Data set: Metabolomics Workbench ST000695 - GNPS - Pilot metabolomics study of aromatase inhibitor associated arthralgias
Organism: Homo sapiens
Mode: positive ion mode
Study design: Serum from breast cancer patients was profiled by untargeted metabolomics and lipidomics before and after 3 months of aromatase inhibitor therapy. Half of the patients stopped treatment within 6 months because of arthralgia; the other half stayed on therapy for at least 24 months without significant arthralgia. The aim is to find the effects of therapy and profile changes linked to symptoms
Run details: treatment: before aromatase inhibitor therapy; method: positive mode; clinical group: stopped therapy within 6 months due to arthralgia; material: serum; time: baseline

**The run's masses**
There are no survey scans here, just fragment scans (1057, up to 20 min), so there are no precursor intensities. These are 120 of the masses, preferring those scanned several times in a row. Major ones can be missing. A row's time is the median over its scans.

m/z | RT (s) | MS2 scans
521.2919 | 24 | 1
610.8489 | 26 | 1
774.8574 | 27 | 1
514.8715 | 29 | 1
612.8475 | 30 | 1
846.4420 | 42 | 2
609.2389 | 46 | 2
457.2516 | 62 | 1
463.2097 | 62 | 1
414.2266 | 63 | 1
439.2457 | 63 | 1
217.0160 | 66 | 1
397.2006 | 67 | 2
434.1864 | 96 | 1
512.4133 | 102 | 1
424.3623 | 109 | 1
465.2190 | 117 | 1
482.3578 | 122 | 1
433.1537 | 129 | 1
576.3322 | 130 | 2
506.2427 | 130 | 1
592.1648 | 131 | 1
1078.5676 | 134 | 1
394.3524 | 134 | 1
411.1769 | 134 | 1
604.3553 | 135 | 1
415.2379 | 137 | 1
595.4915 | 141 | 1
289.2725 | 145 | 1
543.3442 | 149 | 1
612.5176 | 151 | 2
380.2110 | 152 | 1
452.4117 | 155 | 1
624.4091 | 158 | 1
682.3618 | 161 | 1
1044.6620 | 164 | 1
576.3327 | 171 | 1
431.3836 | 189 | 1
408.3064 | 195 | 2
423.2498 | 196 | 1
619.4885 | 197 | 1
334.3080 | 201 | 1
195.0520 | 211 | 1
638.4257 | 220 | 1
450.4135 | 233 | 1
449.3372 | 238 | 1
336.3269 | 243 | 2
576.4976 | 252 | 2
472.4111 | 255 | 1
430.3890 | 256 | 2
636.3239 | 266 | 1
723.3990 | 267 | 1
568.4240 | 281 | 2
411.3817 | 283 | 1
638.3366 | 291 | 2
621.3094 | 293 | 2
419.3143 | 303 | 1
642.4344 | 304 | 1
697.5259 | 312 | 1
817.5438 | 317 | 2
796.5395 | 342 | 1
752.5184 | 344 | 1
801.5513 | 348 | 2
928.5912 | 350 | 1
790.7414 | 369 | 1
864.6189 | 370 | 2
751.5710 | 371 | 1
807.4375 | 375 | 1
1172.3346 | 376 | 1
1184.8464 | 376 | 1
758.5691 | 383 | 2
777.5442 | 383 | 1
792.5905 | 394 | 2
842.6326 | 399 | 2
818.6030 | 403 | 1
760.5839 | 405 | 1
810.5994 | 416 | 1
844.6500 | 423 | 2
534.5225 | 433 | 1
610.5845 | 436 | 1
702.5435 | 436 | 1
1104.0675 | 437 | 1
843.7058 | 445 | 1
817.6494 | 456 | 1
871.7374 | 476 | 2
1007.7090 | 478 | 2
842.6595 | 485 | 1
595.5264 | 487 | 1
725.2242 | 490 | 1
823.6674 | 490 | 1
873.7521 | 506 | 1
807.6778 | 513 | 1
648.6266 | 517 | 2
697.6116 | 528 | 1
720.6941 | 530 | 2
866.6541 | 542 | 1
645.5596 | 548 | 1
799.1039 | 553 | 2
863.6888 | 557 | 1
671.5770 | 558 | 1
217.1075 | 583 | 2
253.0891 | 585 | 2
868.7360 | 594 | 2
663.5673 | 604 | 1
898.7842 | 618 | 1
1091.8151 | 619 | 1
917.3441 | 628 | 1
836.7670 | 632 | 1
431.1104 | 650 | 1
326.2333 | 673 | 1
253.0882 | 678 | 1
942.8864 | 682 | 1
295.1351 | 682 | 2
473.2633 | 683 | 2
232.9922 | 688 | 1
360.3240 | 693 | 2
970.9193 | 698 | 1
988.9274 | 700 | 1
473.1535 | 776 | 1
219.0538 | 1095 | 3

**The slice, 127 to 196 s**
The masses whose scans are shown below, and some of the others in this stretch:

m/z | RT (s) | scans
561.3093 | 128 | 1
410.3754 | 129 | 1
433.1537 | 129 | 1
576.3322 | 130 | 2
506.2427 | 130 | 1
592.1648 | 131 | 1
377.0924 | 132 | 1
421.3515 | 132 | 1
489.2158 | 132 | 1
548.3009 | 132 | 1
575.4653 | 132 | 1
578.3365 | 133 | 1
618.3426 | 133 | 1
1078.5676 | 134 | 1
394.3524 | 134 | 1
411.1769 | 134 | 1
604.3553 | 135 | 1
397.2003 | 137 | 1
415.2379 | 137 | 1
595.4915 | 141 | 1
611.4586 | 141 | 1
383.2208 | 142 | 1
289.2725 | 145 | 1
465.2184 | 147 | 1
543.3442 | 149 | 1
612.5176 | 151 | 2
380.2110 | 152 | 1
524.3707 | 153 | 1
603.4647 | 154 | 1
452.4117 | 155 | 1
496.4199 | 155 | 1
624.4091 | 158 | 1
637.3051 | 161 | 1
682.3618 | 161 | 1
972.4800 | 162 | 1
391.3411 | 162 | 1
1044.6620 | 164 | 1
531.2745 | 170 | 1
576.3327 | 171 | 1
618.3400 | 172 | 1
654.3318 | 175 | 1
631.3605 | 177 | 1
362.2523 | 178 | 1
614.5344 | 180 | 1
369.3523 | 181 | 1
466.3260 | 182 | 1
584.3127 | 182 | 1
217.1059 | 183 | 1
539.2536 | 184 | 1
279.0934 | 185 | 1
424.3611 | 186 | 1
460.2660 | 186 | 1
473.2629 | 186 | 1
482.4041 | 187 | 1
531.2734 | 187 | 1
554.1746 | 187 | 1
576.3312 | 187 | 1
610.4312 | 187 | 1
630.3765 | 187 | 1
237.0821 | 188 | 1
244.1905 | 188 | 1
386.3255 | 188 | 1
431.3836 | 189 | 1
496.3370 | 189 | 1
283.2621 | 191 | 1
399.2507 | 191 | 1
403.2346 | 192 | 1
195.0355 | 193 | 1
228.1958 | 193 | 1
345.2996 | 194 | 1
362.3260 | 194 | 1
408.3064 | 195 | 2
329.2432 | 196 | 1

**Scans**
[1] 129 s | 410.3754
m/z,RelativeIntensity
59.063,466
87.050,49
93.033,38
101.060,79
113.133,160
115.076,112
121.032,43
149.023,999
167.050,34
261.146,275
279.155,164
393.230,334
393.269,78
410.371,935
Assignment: Low-mass fragments fit 115.076 C6H11O2+, 113.133 C8H17+. Formula: undetermined. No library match.

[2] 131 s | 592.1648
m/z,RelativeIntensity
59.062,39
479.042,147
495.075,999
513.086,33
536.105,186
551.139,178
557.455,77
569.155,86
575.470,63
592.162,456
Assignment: Neutral losses: C4H8 to 536.105. Tentative formulas, best first: C25H31NNaO14+, score 0.09. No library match.

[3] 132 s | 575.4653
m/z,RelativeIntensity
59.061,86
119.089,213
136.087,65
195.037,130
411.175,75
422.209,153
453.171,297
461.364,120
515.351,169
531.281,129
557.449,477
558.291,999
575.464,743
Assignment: Low-mass fragments fit 136.087 C7H10N3+, 59.061 C2H7N2+. Formula: undetermined. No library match.

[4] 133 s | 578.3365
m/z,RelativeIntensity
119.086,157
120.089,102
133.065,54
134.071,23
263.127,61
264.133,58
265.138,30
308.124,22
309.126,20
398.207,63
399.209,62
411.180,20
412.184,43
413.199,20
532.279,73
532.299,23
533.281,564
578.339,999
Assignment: Neutral losses: C2H7N to 533.281. Low-mass fragments fit 119.086 C9H11+. Formula: undetermined. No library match.

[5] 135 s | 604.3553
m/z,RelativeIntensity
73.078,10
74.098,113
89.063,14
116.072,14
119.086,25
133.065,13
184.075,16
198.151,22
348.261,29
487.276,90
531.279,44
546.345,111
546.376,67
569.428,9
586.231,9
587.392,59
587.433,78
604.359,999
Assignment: Low-mass fragments fit 119.086 C9H11+, 116.072 C5H10NO2+. Formula: undetermined. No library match.

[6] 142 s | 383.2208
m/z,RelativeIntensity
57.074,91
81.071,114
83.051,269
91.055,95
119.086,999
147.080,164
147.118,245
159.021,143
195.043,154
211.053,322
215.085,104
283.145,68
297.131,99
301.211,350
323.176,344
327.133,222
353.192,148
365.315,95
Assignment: Low-mass fragments fit 147.118 C11H15+, 119.086 C9H11+, 91.055 C7H7+, 81.071 C6H9+. Formula: undetermined. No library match.

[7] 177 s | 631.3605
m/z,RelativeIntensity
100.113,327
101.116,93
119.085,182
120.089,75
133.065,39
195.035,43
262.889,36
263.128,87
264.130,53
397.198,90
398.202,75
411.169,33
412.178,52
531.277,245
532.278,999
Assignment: Best ion formula, uncertain: C34H56KO8+. Another ion of the same compound would help confirm this. (p = 0.55).
Peak formulas, by exact mass: 532.278 C28H45KO7+•; 397.198 C19H34KO6+; 263.128 C15H19O4+; 119.085 C9H11+

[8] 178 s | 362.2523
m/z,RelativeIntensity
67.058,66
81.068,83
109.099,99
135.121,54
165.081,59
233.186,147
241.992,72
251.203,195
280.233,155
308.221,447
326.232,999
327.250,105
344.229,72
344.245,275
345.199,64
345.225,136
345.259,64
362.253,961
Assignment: Likely formula C18H35NO6 ([M+H]+, ion C18H36NO6+). A better scan would help confirm this. (p = 0.89).
Peak formulas, by exact mass: 362.253 C18H36NO6+ precursor; 345.225 C18H33O6+ (loss of NH3); 344.245 C18H34NO5+ (loss of H2O); 326.232 C18H32NO4+ (loss of 2 H2O); 308.221 C18H30NO3+ (loss of 3 H2O); 251.203 C16H27O2+
Ranked candidates for C18H35NO6 [M+H]+: O=C(O)CNC(=O)CCCCCCCC(O)C(O)CCCCCCO (in silico) 0.15; not listed 0.85

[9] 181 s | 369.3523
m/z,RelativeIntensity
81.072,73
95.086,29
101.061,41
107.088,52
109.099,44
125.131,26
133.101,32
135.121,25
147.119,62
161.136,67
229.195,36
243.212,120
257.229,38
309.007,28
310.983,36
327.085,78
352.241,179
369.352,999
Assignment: Best ion formula, uncertain: C27H45+.

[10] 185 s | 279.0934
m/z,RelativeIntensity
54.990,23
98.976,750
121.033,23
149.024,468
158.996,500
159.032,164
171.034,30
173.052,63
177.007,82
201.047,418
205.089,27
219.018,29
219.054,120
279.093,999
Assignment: The ion is C18H16OP+. Some main peaks are unassigned, so the spectrum may be mixed.

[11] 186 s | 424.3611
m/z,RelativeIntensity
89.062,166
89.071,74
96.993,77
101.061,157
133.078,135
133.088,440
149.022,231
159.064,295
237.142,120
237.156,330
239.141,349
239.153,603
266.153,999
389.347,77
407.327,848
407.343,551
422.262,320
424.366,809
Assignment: Best ion formula, uncertain: C22H50NO6+.

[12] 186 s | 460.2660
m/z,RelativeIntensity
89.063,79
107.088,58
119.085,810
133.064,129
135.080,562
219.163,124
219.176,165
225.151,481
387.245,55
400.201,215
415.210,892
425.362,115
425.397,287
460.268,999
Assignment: Best ion formula, uncertain: C26H38NO6+. (p = 0.59).
Peak formulas, by exact mass: 460.268 C26H38NO6+ precursor; 415.210 C24H31O6+ (loss of C2H7N); 225.151 C16H19N+•; 219.176 C15H23O+; 219.163 C14H21NO+•; 135.080 C9H11O+; 119.085 C9H11+

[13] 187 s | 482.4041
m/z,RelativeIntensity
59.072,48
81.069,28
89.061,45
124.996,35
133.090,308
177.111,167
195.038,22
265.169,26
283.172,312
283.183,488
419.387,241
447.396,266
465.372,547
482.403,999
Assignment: The ion is C25H56NO7+. A better scan would help confirm this.

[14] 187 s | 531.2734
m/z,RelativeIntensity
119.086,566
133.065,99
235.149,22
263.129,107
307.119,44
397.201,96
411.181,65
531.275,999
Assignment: Best ion formula, uncertain: C33H39O6+. Another ion of the same compound would help confirm this. (p = 0.79).
Peak formulas, by exact mass: 531.275 C33H39O6+ precursor; 411.181 C24H27O6+ (loss of C9H12); 397.201 C24H29O5+ (loss of C9H10O); 307.119 C16H19O6+; 263.129 C15H19O4+; 133.065 C9H9O+; 119.086 C9H11+

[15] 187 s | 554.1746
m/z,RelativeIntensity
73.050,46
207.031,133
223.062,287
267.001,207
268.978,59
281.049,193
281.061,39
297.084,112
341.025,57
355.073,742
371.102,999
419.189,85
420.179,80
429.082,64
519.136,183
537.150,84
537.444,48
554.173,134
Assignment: Formula: undetermined. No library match.

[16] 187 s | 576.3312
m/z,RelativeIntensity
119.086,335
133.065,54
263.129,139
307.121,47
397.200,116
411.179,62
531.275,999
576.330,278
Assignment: Neutral losses: C2H7N to 531.275. Low-mass fragments fit 119.086 C9H11+. Tentative formulas, best first: C35H46NO6+, score 0.23; C28H51NO9P+, score 0.11. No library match.

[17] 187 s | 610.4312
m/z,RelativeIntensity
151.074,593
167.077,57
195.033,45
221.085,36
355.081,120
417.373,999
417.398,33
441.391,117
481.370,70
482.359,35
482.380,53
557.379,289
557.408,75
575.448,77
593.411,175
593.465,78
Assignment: Likely formula C34H56O8 ([M+NH4]+, ion C34H60NO8+).

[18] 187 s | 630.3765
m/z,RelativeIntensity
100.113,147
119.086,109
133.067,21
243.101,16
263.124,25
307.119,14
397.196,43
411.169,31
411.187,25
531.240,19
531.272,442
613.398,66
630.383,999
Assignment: Low-mass fragments fit 119.086 C9H11+, 100.113 C6H14N+. Formula: undetermined. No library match.

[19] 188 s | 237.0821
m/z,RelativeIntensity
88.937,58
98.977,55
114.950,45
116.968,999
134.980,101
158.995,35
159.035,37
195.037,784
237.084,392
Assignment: Reads as inorganic or metal-containing ion. (p = 0.93)

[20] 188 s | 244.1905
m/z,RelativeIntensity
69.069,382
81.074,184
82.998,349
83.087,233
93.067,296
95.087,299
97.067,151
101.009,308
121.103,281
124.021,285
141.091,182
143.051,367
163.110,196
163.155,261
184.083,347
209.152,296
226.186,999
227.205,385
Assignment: Likely formula C13H25NO3 ([M+H]+, ion C13H26NO3+). Some main peaks are unassigned, so the spectrum may be mixed.

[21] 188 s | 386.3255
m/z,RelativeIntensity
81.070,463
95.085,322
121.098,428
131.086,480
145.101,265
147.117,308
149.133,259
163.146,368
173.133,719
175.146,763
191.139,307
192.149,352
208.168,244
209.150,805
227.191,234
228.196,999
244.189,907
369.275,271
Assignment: Best ion formula, uncertain: C22H44NO4+. A better scan would help confirm this.

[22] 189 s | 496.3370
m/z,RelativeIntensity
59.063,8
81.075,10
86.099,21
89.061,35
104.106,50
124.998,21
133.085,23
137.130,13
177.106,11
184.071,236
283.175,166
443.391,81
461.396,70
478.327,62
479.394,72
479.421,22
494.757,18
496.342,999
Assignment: Best ion formula, uncertain: C24H51NO7P+. A better scan would help confirm this.

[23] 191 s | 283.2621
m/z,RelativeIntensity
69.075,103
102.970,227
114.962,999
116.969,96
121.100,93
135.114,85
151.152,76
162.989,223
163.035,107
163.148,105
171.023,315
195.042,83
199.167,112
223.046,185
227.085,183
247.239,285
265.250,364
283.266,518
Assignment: The ion is C18H35O2+. A better scan would help confirm this. Some main peaks are unassigned, so the spectrum may be mixed.

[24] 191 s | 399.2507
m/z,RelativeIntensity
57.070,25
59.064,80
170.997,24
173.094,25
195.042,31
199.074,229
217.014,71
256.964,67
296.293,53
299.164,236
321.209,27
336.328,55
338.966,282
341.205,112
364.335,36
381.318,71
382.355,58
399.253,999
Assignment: The ion is C18H40O7P+.

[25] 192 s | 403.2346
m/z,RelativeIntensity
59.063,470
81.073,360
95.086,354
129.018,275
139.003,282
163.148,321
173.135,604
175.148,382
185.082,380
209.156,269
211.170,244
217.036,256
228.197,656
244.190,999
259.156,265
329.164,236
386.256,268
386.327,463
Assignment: Low-mass fragments fit 95.086 C7H11+. Formula: undetermined. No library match.

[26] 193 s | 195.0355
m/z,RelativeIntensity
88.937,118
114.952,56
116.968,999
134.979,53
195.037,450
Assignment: Reads as inorganic or metal-containing ion. (p = 0.80)

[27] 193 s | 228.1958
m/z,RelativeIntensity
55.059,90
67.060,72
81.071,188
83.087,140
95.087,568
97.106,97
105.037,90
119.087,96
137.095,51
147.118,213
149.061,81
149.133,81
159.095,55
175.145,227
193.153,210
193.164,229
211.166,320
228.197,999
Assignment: The ion is C13H26NO2+. A better scan would help confirm this.

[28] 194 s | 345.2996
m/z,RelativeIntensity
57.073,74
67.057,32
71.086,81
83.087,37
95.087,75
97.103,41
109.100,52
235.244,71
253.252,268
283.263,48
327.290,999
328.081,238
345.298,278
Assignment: Likely formula C20H40O4 ([M+H]+, ion C20H41O4+). A better scan would help confirm this. (p = 0.86).
Peak formulas, by exact mass: 345.298 C20H41O4+ precursor; 327.290 C20H39O3+ (loss of H2O); 283.263 C18H35O2+ (loss of C2H6O2); 253.252 C17H33O+ (loss of C3H8O3); 109.100 C8H13+; 71.086 C5H11+

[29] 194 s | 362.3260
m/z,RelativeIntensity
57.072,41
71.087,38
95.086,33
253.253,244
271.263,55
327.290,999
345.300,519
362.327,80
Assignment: Appears at about the same time as scan 28, and together they fit one molecule, C20H40O4, as [M+H]+ there and [M+NH4]+ here. Probably MG 17:0, C20H40O4, as [M+NH4]+. (p = 0.83).
Peak formulas, by exact mass: 362.327 C20H44NO4+ precursor; 345.300 C20H41O4+ (loss of NH3); 327.290 C20H39O3+ (loss of H2O + NH3); 271.263 C17H35O2+ (loss of C3H9NO2); 253.253 C17H33O+

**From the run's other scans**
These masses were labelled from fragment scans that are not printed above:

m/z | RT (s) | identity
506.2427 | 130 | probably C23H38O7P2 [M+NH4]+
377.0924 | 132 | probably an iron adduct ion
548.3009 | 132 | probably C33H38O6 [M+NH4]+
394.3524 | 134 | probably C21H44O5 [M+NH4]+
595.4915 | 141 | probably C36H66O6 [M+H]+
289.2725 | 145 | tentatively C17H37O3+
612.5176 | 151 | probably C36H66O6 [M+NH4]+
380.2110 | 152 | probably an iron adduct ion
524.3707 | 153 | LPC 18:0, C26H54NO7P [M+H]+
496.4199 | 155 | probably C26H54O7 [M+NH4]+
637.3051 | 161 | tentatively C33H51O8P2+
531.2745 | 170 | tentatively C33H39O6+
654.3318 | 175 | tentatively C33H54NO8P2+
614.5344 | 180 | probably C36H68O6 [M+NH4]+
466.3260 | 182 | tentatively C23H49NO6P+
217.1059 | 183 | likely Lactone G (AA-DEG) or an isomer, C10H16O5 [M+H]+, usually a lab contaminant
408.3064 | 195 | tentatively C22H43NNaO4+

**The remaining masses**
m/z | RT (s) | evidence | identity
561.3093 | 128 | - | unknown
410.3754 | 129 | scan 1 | unknown
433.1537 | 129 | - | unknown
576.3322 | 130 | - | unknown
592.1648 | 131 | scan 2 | unknown
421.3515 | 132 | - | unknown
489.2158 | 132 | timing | probably [M+H]+ of the molecule that gives 506.2427 (C23H38O7P2)
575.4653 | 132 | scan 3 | unknown
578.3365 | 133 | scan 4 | unknown
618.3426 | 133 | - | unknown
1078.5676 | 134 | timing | probably [2M+NH4]+ of the molecule that gives 548.3009 (C33H38O6)
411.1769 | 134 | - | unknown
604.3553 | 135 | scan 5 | unknown
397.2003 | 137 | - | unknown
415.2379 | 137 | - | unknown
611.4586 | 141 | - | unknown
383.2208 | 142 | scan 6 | unknown
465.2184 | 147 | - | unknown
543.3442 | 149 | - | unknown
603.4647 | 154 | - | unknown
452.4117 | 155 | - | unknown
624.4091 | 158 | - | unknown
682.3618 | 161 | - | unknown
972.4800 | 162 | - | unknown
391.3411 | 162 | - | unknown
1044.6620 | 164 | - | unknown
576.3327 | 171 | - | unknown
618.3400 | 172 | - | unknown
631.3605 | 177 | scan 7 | tentatively C34H56KO8+
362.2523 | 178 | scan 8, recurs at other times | probably C18H35NO6 [M+H]+ (perhaps background, or a peak's tail)
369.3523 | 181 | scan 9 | tentatively C27H45+
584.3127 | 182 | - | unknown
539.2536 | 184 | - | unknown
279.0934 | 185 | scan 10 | probably C18H16OP+ (the spectrum may be mixed)
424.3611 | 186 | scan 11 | tentatively C22H50NO6+
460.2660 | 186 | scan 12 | tentatively C26H38NO6+
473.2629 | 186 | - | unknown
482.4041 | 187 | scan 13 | probably C25H56NO7+
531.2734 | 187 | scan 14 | tentatively C33H39O6+
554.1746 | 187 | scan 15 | unknown
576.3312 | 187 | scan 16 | unknown
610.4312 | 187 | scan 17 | probably C34H56O8 [M+NH4]+
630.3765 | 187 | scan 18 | unknown
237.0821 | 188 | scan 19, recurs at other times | probably an inorganic or metal-containing ion (perhaps background, or a peak's tail)
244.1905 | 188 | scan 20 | probably C13H25NO3 [M+H]+ (the spectrum may be mixed)
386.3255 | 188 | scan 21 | tentatively C22H44NO4+
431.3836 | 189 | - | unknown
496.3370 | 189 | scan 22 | tentatively C24H51NO7P+
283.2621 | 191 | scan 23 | probably C18H35O2+ (the spectrum may be mixed)
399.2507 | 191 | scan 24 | probably C18H40O7P+
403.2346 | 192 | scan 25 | unknown
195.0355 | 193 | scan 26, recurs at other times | probably an inorganic or metal-containing ion (perhaps background, or a peak's tail)
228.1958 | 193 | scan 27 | probably C13H26NO2+
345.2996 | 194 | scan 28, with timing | probably [M+H]+ of the molecule that gives 362.3260 (likely MG 17:0)
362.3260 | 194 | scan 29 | likely MG 17:0, C20H40O4 [M+NH4]+
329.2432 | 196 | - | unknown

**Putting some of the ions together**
- At 130 s, 2 masses probably come from one molecule, C23H38O7P2: 506.2427 [M+NH4]+ and 489.2158 [M+H]+.
- At 132 s, 2 masses probably come from one molecule, C33H38O6: 548.3009 [M+NH4]+ and 1078.5676 [2M+NH4]+.
- At 194 s, 2 masses probably come from one molecule, likely MG 17:0 (C20H40O4): 362.3260 [M+NH4]+ and 345.2996 [M+H]+.